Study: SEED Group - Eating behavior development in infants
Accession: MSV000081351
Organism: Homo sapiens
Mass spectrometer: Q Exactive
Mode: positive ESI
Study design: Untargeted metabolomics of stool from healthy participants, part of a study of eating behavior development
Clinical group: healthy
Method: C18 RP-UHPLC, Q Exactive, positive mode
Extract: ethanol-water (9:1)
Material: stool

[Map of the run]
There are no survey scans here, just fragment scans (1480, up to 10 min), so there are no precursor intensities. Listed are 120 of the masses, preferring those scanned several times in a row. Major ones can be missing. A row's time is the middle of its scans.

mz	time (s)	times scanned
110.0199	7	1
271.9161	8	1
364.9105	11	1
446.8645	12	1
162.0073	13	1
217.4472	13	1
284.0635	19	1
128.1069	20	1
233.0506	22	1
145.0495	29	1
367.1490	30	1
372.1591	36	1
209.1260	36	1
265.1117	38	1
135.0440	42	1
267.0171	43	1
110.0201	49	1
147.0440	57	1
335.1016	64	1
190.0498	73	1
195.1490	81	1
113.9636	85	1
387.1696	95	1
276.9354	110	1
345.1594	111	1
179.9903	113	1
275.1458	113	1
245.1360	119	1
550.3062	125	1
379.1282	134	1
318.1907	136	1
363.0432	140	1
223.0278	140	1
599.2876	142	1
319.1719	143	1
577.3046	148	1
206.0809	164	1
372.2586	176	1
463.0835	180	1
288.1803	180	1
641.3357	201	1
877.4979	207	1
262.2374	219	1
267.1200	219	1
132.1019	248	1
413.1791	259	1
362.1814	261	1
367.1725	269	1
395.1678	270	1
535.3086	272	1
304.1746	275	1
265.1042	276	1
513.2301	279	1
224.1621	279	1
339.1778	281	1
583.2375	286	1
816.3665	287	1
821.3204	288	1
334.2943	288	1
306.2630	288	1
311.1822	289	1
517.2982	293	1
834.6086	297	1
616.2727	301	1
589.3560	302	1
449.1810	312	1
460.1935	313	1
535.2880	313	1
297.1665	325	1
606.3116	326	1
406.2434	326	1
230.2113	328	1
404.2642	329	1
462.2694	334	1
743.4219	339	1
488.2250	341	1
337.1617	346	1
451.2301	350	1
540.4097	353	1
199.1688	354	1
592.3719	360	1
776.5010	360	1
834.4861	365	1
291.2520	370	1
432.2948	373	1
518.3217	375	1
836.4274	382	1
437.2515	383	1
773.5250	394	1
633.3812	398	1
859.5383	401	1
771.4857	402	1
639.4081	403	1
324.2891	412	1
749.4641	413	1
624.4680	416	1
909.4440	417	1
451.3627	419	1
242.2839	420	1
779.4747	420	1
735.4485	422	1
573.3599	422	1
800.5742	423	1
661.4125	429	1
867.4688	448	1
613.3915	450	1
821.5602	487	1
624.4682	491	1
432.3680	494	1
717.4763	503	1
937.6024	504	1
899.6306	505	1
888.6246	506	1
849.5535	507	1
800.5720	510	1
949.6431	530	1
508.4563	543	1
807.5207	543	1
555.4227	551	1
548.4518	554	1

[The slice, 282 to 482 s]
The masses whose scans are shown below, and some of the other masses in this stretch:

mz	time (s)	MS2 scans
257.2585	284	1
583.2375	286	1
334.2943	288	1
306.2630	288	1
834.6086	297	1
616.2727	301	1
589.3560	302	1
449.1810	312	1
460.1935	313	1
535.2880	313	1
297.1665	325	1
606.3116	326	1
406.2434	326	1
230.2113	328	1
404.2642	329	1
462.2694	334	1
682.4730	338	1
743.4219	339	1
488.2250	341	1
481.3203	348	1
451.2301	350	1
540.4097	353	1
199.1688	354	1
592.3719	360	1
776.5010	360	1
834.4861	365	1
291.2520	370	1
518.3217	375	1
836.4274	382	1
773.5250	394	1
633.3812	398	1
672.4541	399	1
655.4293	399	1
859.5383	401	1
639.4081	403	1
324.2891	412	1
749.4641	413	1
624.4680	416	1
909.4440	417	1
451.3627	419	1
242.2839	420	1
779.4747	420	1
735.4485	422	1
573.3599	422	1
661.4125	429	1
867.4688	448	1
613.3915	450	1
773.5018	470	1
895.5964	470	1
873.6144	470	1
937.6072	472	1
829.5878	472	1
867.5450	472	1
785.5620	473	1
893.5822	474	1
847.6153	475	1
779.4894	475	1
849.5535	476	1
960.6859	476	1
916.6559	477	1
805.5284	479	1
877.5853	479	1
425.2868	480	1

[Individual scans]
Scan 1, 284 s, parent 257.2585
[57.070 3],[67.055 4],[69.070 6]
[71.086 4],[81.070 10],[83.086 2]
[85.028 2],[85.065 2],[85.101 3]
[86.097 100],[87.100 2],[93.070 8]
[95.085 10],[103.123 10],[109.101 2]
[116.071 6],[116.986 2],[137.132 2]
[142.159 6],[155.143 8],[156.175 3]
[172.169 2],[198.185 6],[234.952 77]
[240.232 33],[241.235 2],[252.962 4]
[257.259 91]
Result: Tentatively N-(5-aminopentyl)decanamide, CCCCCCCCCC(=O)NCCCCCN or a related isomer (C15H32N2O, [M+H]+). This structure is predicted, not taken from a compound database. Class: Fatty Acyls.
Assigned peaks: 69.070: C5H9+; 71.086: C5H11+; 81.070: C6H9+; 86.097: C5H12N+; 93.070: C7H9+; 95.085: C7H11+; 103.123: C5H15N2+; 142.159: C9H20N+; 155.143: C10H19O+; 198.185: C12H24NO+ (C3H9N lost); 240.232: C15H30NO+ (NH3 lost); 257.259: C15H33N2O+ precursor

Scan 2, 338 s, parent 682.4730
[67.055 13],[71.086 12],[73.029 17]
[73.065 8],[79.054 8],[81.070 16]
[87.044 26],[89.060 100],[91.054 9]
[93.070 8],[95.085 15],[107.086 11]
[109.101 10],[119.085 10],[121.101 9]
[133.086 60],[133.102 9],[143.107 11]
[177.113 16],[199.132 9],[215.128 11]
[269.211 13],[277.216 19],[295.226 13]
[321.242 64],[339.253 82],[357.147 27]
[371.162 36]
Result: Candidate ion formulas, none certain: C34H68NO12+, score 0.71. The first would be C34H64O12 as [M+NH4]+. Assuming C34H68NO12+: assigned product ions: 339.253 C20H35O4+, 321.242 C20H33O3+, 295.226 C18H31O3+, 277.216 C18H29O2+, 269.211 C16H29O3+, 215.128 C11H19O4+, 199.132 C11H19O3+, 177.113 C8H17O4+, 143.107 C8H15O2+, 121.101 C9H13+, 119.085 C9H11+, 109.101 C8H13+, 107.086 C8H11+, 95.085 C7H11+, 93.070 C7H9+, 91.054 C7H7+, 89.060 C4H9O2+, 87.044 C4H7O2+, 81.070 C6H9+, 79.054 C6H7+, 73.065 C4H9O+, 73.029 C3H5O2+, 71.086 C5H11+, 67.055 C5H7+. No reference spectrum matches.

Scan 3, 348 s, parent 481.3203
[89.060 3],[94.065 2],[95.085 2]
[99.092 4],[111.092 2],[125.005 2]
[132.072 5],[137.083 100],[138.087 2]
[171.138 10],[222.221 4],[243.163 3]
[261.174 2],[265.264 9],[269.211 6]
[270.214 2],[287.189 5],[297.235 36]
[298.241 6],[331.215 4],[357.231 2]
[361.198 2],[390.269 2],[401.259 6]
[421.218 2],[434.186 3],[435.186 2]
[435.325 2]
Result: By mass alone: 171.138 C10H19O2+. Candidate ion formulas, none certain: C25H45N4O3S+, score 0.17. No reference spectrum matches.

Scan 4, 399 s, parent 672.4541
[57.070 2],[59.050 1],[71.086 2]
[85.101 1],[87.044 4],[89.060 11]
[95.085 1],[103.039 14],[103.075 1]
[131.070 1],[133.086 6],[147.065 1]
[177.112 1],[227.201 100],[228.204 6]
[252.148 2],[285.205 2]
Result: Likely CCCCCCCCCCCC(=O)OCCOCCOCCOCCOCCOCCOCCOCCOCCOCC(=O)O or a close isomer (C32H62O13, [M+NH4]+). Class: Carboxylic acids and derivatives.
Assigned peaks: 89.060: C4H9O2+; 103.039: C4H7O3+; 227.201: C14H27O2+

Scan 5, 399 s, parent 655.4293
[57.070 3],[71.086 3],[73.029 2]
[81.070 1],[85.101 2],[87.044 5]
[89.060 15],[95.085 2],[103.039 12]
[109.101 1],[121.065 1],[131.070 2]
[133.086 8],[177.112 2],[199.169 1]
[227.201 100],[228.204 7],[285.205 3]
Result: Appears at about the same time as scan 4, and together they fit one molecule, C32H62O13, as [M+NH4]+ there and [M+H]+ here. Tentatively CCCCCCCCCCCC(=O)OCCOCCOCCOCCOCCOCCOCCOCCOCCOCC(=O)O or a related isomer (C32H62O13, [M+H]+). Class: Carboxylic acids and derivatives.
Assigned peaks: 87.044: C4H7O2+; 89.060: C4H9O2+; 103.039: C4H7O3+; 227.201: C14H27O2+

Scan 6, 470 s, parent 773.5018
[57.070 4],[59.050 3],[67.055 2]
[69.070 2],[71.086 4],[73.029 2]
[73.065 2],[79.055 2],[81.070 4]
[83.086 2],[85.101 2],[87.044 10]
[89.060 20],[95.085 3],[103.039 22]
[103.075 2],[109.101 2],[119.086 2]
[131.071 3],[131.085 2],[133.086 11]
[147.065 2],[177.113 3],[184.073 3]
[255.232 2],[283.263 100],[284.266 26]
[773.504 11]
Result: Best ion formula, uncertain: C39H74NaO13+. This ion alone may not settle the call.
Assigned peaks: 57.070: C4H9+; 71.086: C5H11+; 87.044: C4H7O2+; 89.060: C4H9O2+; 103.039: C4H7O3+; 283.263: C18H35O2+; 773.504: C39H74NaO13+ precursor

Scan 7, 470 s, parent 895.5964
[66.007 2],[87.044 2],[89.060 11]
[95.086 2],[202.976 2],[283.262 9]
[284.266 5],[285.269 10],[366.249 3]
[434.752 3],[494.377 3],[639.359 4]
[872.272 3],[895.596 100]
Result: Best ion formula, uncertain: C44H88NaO16+. This ion alone may not settle the call.

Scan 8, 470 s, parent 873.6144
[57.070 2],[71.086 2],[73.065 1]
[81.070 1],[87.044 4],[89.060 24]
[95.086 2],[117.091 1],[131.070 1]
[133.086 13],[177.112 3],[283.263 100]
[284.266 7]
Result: Tentatively CCCCCCCCCCCCCCCC(=O)OCCOCCOCCOCCOCCOCCOCCOCCOCCOCCOCCOCCOCCOCCO or a related isomer (C44H88O16, [M+H]+).
Assigned peaks: 87.044: C4H7O2+; 89.060: C4H9O2+; 283.263: C18H35O2+

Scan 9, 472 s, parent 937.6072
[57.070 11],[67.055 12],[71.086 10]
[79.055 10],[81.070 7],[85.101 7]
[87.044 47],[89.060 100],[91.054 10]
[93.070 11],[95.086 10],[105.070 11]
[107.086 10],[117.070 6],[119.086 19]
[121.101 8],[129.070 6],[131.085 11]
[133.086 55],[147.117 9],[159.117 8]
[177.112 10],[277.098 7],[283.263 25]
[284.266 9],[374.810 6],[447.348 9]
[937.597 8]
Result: By mass alone: 159.117 C12H15+, 147.117 C11H15+, 131.085 C10H11+, 129.070 C10H9+, 121.101 C9H13+, 119.086 C9H11+, 117.070 C9H9+, 107.086 C8H11+, 105.070 C8H9+, 95.086 C7H11+, 93.070 C7H9+, 91.054 C7H7+, 89.060 C4H9O2+, 87.044 C4H7O2+, 85.101 C6H13+, 81.070 C6H9+, 79.055 C6H7+, 71.086 C5H11+, 67.055 C5H7+, 57.070 C4H9+. No confident formula. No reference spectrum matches.

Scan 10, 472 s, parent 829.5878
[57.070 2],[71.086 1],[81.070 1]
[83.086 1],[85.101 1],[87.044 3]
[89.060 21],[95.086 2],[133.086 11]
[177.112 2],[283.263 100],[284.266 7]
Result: Tentatively CCCCCCCCCCCCCCCC(=O)OCCOCCOCCOCCOCCOCCOCCOCCOCCOCCOCCOCCOCCO or a related isomer (C42H84O15, [M+H]+).
Assigned peaks: 89.060: C4H9O2+; 283.263: C18H35O2+

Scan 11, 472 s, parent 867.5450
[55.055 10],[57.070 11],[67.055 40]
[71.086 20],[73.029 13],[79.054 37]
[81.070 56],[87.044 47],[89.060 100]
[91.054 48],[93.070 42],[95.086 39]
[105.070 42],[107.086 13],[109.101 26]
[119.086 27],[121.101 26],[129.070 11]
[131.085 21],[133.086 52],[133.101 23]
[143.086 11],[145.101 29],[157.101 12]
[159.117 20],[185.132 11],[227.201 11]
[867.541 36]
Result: Appears at about the same time as scan 10, and together they fit one molecule, C42H84O15, as [M+H]+ there and [M+K]+ here. Going by this scan only: By mass alone: 159.117 C12H15+, 157.101 C12H13+, 145.101 C11H13+, 143.086 C11H11+, 131.085 C10H11+, 129.070 C10H9+, 121.101 C9H13+, 119.086 C9H11+, 109.101 C8H13+, 107.086 C8H11+, 105.070 C8H9+, 95.086 C7H11+, 93.070 C7H9+, 91.054 C7H7+, 89.060 C4H9O2+, 87.044 C4H7O2+, 81.070 C6H9+, 79.054 C6H7+, 73.029 C3H5O2+, 71.086 C5H11+, 67.055 C5H7+, 57.070 C4H9+, 55.055 C4H7+. No confident formula. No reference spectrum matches.

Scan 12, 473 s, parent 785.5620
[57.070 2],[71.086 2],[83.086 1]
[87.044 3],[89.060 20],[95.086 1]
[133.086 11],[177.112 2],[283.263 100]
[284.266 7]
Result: Likely CCCCCCCCCCCCCCCC(=O)OCCOCCOCCOCCOCCOCCOCCOCCOCCOCCOCCOCCO or a close isomer (C40H80O14, [M+H]+).
Assigned peaks: 89.060: C4H9O2+; 283.263: C18H35O2+

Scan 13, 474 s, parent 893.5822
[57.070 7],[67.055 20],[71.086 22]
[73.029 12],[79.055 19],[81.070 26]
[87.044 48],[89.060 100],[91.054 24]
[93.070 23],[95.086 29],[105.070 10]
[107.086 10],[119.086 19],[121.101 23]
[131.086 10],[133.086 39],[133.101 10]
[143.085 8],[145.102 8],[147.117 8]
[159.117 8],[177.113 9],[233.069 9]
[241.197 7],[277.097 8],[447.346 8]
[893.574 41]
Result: Best ion formula, uncertain: C44H86NaO16+. This ion alone may not settle the call.
Assigned peaks: 57.070: C4H9+; 67.055: C5H7+; 71.086: C5H11+; 73.029: C3H5O2+; 79.055: C6H7+; 81.070: C6H9+; 87.044: C4H7O2+; 89.060: C4H9O2+; 91.054: C7H7+; 93.070: C7H9+; 95.086: C7H11+; 105.070: C8H9+; 107.086: C8H11+; 119.086: C9H11+; 121.101: C9H13+; 131.086: C10H11+; 143.085: C11H11+; 145.102: C11H13+; 147.117: C11H15+; 159.117: C12H15+; 177.113: C8H17O4+; 893.574: C44H86NaO16+ precursor

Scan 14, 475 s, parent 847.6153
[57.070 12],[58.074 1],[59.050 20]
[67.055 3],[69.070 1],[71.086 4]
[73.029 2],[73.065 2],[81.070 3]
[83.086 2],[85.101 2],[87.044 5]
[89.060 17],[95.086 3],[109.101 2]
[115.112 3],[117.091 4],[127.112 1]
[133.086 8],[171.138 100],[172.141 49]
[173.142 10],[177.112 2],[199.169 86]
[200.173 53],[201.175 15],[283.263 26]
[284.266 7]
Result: Tentatively CCCCCCCCCCCCCCCC(=O)OCCOCCOCCOCCOCCOCCOCCOCCOCCOCCOCCOCCOCCO or a related isomer (C42H84O15, [M+NH4]+). What was isolated is the M+1 isotope of that ion.

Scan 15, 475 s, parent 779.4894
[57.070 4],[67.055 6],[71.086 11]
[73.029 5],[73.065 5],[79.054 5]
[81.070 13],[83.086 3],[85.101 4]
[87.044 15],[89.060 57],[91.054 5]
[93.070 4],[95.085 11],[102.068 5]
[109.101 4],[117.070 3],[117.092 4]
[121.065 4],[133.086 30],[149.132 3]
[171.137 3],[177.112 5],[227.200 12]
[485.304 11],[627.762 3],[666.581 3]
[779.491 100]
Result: By mass alone: 149.132 C11H17+, 117.092 C6H13O2+, 117.070 C9H9+, 109.101 C8H13+, 95.085 C7H11+, 93.070 C7H9+, 91.054 C7H7+, 89.060 C4H9O2+, 87.044 C4H7O2+, 85.101 C6H13+, 83.086 C6H11+, 81.070 C6H9+, 79.054 C6H7+, 73.065 C4H9O+, 73.029 C3H5O2+, 71.086 C5H11+, 67.055 C5H7+, 57.070 C4H9+. No confident formula. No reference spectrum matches.

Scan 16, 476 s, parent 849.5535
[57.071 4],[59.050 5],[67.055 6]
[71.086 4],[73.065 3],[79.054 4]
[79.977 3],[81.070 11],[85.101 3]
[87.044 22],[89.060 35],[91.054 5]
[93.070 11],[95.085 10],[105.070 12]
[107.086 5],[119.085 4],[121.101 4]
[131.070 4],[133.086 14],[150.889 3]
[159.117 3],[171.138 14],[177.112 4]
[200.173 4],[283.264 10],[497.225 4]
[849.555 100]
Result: Tentatively CCCCCCCCCC(=O)OCCOCCOCCOCCOCCOCCOCCOCCOCCOCCOCCOCCOC(=O)CCCCCCC or a related isomer (C42H82O15, [M+Na]+). This ion alone may not settle the call.
Assigned peaks: 57.071: C4H9+; 59.050: C3H7O+; 67.055: C5H7+; 71.086: C5H11+; 73.065: C4H9O+; 79.054: C6H7+; 81.070: C6H9+; 85.101: C6H13+; 87.044: C4H7O2+; 89.060: C4H9O2+; 91.054: C7H7+; 93.070: C7H9+; 95.085: C7H11+; 105.070: C8H9+; 107.086: C8H11+; 119.085: C9H11+; 121.101: C9H13+; 131.070: C6H11O3+; 159.117: C12H15+; 171.138: C10H19O2+; 177.112: C8H17O4+; 283.264: C18H35O2+; 849.555: C42H82NaO15+ precursor

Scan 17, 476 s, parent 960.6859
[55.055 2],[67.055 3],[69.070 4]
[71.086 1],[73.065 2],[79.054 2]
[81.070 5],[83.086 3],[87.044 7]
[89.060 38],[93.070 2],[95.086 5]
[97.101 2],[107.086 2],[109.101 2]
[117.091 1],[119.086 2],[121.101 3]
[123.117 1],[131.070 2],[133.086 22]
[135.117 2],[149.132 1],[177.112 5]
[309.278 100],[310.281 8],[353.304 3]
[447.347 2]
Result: By mass alone: 89.060 C4H9O2+, 87.044 C4H7O2+, 81.070 C6H9+. No confident formula. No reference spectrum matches.

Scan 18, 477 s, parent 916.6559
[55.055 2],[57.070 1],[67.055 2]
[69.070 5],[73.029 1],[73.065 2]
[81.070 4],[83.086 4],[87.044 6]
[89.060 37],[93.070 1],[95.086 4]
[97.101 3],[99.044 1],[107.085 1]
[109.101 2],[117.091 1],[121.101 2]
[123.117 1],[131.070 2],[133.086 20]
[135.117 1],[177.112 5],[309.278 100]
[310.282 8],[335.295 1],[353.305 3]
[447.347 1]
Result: Likely CCCCCCCCC=CCCCCCCCC(=O)OCCOCCOCCOCCOCCOCCOCCOCCOCCOCCOCCOCCOCCOCCO or a close isomer (C46H90O16, [M+NH4]+).
Assigned peaks: 69.070: C5H9+; 81.070: C6H9+; 87.044: C4H7O2+; 89.060: C4H9O2+; 95.086: C7H11+; 177.112: C8H17O4+; 309.278: C20H37O2+

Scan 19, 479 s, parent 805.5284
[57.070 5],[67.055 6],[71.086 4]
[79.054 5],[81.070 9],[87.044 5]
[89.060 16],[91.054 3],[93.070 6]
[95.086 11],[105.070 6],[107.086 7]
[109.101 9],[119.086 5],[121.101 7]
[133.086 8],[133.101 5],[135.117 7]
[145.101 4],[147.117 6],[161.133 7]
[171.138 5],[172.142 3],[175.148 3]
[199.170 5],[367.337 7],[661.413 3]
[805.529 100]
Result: Tentatively CCCCCCCCCCCC(=O)OCCOCCOCCOCCOCCOCCOCCOCCOCCOCCOCCOC(=O)CCCCC or a related isomer (C40H78O14, [M+Na]+). This ion alone may not settle the call.
Assigned peaks: 57.070: C4H9+; 67.055: C5H7+; 71.086: C5H11+; 79.054: C6H7+; 81.070: C6H9+; 87.044: C4H7O2+; 89.060: C4H9O2+; 91.054: C7H7+; 93.070: C7H9+; 95.086: C7H11+; 105.070: C8H9+; 107.086: C8H11+; 109.101: C8H13+; 119.086: C9H11+; 121.101: C9H13+; 135.117: C10H15+; 145.101: C11H13+; 147.117: C11H15+; 161.133: C12H17+; 171.138: C10H19O2+; 175.148: C13H19+; 199.170: C12H23O2+; 367.337: C27H43+; 661.413: C32H62NaO12+; 805.529: C40H78NaO14+ precursor

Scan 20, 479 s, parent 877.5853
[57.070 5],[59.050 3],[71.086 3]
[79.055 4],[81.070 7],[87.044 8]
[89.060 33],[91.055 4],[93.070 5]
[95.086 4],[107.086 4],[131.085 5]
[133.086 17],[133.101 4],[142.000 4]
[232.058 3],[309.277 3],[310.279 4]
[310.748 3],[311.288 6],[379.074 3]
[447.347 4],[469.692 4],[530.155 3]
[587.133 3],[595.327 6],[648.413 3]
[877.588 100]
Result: Best ion formula, uncertain: C44H86NaO15+. This ion alone may not settle the call.
Assigned peaks: 57.070: C4H9+; 59.050: C3H7O+; 71.086: C5H11+; 79.055: C6H7+; 81.070: C6H9+; 87.044: C4H7O2+; 89.060: C4H9O2+; 91.055: C7H7+; 93.070: C7H9+; 95.086: C7H11+; 107.086: C8H11+; 131.085: C10H11+; 309.277: C18H38NaO2+; 447.347: C28H47O4+; 877.588: C44H86NaO15+ precursor

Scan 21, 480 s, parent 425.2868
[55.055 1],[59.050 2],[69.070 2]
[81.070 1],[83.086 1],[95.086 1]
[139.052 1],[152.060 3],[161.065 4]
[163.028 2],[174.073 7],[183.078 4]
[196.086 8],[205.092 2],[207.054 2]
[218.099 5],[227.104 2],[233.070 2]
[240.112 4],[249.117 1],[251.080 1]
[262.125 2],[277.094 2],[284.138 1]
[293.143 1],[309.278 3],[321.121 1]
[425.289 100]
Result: By mass alone: 95.086 C7H11+, 83.086 C6H11+, 81.070 C6H9+, 69.070 C5H9+, 59.050 C3H7O+, 55.055 C4H7+. No confident formula. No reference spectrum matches.

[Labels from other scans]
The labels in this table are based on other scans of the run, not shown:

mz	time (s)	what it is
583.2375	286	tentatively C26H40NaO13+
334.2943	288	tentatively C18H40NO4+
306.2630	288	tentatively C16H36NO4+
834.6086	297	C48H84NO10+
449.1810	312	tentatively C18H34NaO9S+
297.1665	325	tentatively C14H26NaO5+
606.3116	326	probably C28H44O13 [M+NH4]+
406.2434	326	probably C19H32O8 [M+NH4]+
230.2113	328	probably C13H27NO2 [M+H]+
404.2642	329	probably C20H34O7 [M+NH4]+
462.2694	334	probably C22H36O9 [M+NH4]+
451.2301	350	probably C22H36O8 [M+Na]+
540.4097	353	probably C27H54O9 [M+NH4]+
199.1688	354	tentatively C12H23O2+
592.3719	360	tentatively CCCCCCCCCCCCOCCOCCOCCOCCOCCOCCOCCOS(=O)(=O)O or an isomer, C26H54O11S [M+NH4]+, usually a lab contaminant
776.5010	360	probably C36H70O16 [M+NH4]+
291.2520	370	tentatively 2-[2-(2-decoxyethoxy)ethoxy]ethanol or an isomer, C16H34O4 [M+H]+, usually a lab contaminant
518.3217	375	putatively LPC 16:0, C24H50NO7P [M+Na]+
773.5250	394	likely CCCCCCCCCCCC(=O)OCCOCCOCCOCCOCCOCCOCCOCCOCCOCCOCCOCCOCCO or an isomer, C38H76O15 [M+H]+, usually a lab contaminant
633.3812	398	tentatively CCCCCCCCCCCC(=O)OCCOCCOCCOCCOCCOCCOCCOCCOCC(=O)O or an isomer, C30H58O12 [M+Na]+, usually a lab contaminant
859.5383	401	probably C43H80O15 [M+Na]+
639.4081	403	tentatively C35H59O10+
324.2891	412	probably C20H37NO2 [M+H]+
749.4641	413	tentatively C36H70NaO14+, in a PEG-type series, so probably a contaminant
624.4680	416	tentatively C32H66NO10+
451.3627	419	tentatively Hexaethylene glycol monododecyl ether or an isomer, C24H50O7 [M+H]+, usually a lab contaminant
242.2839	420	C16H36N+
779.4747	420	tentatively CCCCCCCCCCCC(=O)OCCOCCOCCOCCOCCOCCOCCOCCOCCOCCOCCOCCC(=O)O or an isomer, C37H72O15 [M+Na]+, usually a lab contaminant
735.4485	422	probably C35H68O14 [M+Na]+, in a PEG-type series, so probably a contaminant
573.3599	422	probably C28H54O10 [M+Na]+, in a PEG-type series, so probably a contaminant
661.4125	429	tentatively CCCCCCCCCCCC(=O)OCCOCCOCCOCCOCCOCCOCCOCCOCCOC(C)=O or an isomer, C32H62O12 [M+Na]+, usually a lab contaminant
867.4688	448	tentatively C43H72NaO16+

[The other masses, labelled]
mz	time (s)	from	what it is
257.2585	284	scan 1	tentatively N-(5-aminopentyl)decanamide or an isomer, C15H32N2O [M+H]+
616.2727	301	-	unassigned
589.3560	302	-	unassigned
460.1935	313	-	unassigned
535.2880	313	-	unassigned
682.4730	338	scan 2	unassigned
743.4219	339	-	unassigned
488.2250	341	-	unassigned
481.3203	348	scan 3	unassigned
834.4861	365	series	probably an ethoxylated polymer, one of a series 44.026 Da apart in neutral mass
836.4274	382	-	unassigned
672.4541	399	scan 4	likely CCCCCCCCCCCC(=O)OCCOCCOCCOCCOCCOCCOCCOCCOCCOCC(=O)O or an isomer, C32H62O13 [M+NH4]+, usually a lab contaminant
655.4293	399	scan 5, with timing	probably [M+H]+ of the molecule that gives 672.4541 (C32H62O13), usually a lab contaminant
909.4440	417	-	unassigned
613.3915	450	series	probably an ethoxylated polymer, one of a series 44.026 Da apart in neutral mass
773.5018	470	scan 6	tentatively C39H74NaO13+
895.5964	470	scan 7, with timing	probably [M+Na]+ of the molecule that gives 873.6144 (C44H88O16), usually a lab contaminant
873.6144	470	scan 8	tentatively CCCCCCCCCCCCCCCC(=O)OCCOCCOCCOCCOCCOCCOCCOCCOCCOCCOCCOCCOCCOCCO or an isomer, C44H88O16 [M+H]+, usually a lab contaminant
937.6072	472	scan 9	unassigned
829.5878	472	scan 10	tentatively CCCCCCCCCCCCCCCC(=O)OCCOCCOCCOCCOCCOCCOCCOCCOCCOCCOCCOCCOCCO or an isomer, C42H84O15 [M+H]+, usually a lab contaminant
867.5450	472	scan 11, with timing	probably [M+K]+ of the molecule that gives 829.5878 (C42H84O15), usually a lab contaminant
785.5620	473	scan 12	likely CCCCCCCCCCCCCCCC(=O)OCCOCCOCCOCCOCCOCCOCCOCCOCCOCCOCCOCCO or an isomer, C40H80O14 [M+H]+, usually a lab contaminant
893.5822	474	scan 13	tentatively C44H86NaO16+
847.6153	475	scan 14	perhaps an isotope peak of C42H88NO15+
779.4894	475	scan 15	unassigned
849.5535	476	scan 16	tentatively CCCCCCCCCC(=O)OCCOCCOCCOCCOCCOCCOCCOCCOCCOCCOCCOCCOC(=O)CCCCCCC or an isomer, C42H82O15 [M+Na]+, usually a lab contaminant
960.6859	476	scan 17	unassigned
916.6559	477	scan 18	likely CCCCCCCCC=CCCCCCCCC(=O)OCCOCCOCCOCCOCCOCCOCCOCCOCCOCCOCCOCCOCCOCCO or an isomer, C46H90O16 [M+NH4]+, usually a lab contaminant
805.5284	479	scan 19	tentatively CCCCCCCCCCCC(=O)OCCOCCOCCOCCOCCOCCOCCOCCOCCOCCOCCOC(=O)CCCCC or an isomer, C40H78O14 [M+Na]+, usually a lab contaminant
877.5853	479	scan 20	tentatively C44H86NaO15+
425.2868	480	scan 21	unassigned

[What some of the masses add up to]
- At 399 s, 2 masses probably come from one molecule, likely CCCCCCCCCCCC(=O)OCCOCCOCCOCCOCCOCCOCCOCCOCCOCC(=O)O or an isomer (C32H62O13), usually a lab contaminant: 672.4541 [M+NH4]+ and 655.4293 [M+H]+.
- At 470 s, 2 masses probably come from one molecule, tentatively CCCCCCCCCCCCCCCC(=O)OCCOCCOCCOCCOCCOCCOCCOCCOCCOCCOCCOCCOCCOCCO or an isomer (C44H88O16), usually a lab contaminant: 873.6144 [M+H]+ and 895.5964 [M+Na]+.
- At 472 s, 2 masses probably come from one molecule, tentatively CCCCCCCCCCCCCCCC(=O)OCCOCCOCCOCCOCCOCCOCCOCCOCCOCCOCCOCCOCCO or an isomer (C42H84O15), usually a lab contaminant: 829.5878 [M+H]+ and 867.5450 [M+K]+.